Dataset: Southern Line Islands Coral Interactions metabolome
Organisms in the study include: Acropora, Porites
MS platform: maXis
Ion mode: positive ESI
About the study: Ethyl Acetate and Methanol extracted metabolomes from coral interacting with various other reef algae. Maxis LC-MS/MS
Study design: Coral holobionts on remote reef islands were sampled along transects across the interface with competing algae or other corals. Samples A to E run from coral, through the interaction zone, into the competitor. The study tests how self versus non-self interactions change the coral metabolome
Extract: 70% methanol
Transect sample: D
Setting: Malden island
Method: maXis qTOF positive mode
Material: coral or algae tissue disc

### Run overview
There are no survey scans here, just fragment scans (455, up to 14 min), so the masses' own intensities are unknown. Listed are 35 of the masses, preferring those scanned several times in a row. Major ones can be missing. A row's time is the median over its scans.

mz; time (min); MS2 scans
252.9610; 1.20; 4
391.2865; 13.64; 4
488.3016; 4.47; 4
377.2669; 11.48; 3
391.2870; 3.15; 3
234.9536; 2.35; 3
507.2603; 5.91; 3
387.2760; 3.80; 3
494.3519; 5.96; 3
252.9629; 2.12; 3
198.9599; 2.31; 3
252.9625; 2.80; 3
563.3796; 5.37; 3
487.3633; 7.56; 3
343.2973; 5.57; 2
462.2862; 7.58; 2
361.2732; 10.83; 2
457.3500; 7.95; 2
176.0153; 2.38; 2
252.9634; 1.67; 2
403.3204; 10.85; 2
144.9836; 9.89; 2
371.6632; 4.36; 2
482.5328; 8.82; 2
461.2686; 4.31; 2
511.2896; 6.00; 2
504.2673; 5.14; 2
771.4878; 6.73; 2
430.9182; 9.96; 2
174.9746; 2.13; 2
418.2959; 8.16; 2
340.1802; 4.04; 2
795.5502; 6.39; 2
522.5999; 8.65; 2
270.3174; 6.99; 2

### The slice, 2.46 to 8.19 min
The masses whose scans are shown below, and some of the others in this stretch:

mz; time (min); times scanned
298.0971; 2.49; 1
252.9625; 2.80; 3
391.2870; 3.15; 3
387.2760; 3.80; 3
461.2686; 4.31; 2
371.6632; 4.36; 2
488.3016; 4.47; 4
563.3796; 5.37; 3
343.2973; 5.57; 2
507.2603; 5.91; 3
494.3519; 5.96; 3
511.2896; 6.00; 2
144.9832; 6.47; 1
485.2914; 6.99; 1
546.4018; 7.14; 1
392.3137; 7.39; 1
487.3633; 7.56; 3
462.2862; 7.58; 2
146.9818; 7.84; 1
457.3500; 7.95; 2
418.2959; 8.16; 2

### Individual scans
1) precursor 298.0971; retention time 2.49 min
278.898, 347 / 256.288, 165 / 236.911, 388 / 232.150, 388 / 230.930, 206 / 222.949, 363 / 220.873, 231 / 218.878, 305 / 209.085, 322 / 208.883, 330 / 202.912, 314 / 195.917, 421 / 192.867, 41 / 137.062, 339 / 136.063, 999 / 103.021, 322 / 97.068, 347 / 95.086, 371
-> Peaks explained: 209.085 C9H13N4S+, 136.063 C5H6N5+, 103.021 C4H7OS+, 95.086 C7H11+. [M+H]+ of C11H15N5O3S; a weak lead is 5'-methylthioadenosine, CSCC1OC(n2cnc3c(N)ncnc32)C(O)C1O or something close to it. Some main peaks are unassigned, so the spectrum may be mixed.

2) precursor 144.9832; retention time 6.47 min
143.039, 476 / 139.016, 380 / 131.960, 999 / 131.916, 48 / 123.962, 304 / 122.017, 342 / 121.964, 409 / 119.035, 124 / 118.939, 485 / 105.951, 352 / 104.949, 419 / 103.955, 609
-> Tentative composition C5H2N2NaS+. The call may need more than this one scan. Some main peaks are unassigned, so the spectrum may be mixed.

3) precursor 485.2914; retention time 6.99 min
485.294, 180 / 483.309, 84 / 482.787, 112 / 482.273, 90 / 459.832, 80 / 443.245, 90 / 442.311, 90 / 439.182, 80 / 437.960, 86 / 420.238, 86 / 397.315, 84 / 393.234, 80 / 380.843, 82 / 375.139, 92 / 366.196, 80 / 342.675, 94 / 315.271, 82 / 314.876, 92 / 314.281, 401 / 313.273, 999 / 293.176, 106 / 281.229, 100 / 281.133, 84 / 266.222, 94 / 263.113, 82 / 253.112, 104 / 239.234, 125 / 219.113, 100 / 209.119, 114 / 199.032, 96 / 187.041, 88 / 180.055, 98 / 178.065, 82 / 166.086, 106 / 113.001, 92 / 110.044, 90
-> Assigned ions: 313.273 C19H37O3+, 239.234 C16H31O+. Likely the lipid LPG 16:0 (C22H45O9P, [M+H]+). (p = 0.75)

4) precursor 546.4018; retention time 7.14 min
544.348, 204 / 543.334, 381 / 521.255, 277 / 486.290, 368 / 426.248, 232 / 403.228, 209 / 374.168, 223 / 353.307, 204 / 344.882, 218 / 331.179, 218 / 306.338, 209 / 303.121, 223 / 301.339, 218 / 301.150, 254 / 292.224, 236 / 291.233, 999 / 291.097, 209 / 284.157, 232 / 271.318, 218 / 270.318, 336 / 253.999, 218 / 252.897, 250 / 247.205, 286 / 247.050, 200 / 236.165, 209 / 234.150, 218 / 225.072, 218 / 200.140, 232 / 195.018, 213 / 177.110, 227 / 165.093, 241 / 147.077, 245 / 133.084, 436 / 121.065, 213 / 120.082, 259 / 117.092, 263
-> Fragments: 291.233 C19H31O2+, 270.318 C18H40N+, 247.205 C17H27O+. Tentative composition C29H56NO8+.

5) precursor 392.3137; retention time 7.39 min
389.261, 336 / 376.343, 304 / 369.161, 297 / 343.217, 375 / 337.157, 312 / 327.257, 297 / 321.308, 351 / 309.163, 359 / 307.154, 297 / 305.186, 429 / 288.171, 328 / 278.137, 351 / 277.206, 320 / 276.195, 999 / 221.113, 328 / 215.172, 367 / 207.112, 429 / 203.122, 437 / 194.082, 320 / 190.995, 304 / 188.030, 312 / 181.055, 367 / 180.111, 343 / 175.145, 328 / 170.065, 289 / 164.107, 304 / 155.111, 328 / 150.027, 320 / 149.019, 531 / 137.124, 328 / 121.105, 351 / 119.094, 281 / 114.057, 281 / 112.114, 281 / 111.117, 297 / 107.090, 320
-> Assigned ions: 276.195 C17H26NO2+, 194.082 C10H12NO3+, 164.107 C10H14NO+, 114.057 C5H8NO2+, 112.114 C7H14N+, 111.117 C8H15+. Tentative composition C24H42NO3+. Some main peaks are unassigned, so the spectrum may be mixed.

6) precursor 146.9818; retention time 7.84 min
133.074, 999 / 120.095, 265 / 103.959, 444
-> Tentative composition C2H5NaO4P+. Some main peaks are unassigned, so the spectrum may be mixed.

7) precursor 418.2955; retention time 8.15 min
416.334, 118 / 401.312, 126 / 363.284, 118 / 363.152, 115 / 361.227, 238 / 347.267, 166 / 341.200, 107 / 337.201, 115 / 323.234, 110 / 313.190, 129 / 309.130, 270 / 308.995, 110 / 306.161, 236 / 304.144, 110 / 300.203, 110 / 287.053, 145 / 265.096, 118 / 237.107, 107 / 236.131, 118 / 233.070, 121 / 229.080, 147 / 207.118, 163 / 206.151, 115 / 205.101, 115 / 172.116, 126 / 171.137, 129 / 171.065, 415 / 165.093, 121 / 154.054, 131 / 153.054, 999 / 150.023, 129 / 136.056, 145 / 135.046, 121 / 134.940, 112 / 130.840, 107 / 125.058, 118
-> Assigned ions: 171.065 C8H11O4+, 153.054 C8H9O3+. Tentative composition C25H40NO4+. Some main peaks are unassigned, so the spectrum may be mixed.

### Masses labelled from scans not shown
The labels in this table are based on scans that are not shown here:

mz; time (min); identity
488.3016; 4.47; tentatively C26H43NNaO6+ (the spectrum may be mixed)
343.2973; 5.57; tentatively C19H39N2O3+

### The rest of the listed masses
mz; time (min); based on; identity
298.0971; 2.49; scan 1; tentatively 5'-methylthioadenosine or an isomer, C11H15N5O3S [M+H]+ (the spectrum may be mixed)
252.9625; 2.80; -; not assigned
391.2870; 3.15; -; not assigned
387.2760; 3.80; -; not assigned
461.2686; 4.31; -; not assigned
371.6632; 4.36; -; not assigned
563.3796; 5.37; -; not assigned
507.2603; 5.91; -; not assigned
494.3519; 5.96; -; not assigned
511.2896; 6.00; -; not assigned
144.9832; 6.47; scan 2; tentatively C5H2N2NaS+ (the spectrum may be mixed)
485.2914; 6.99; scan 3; likely LPG 16:0, C22H45O9P [M+H]+
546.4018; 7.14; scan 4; tentatively C29H56NO8+
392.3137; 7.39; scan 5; tentatively C24H42NO3+ (the spectrum may be mixed)
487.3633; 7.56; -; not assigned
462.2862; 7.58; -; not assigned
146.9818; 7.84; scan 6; tentatively C2H5NaO4P+ (the spectrum may be mixed)
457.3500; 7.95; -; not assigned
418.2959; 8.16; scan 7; tentatively C25H40NO4+ (the spectrum may be mixed)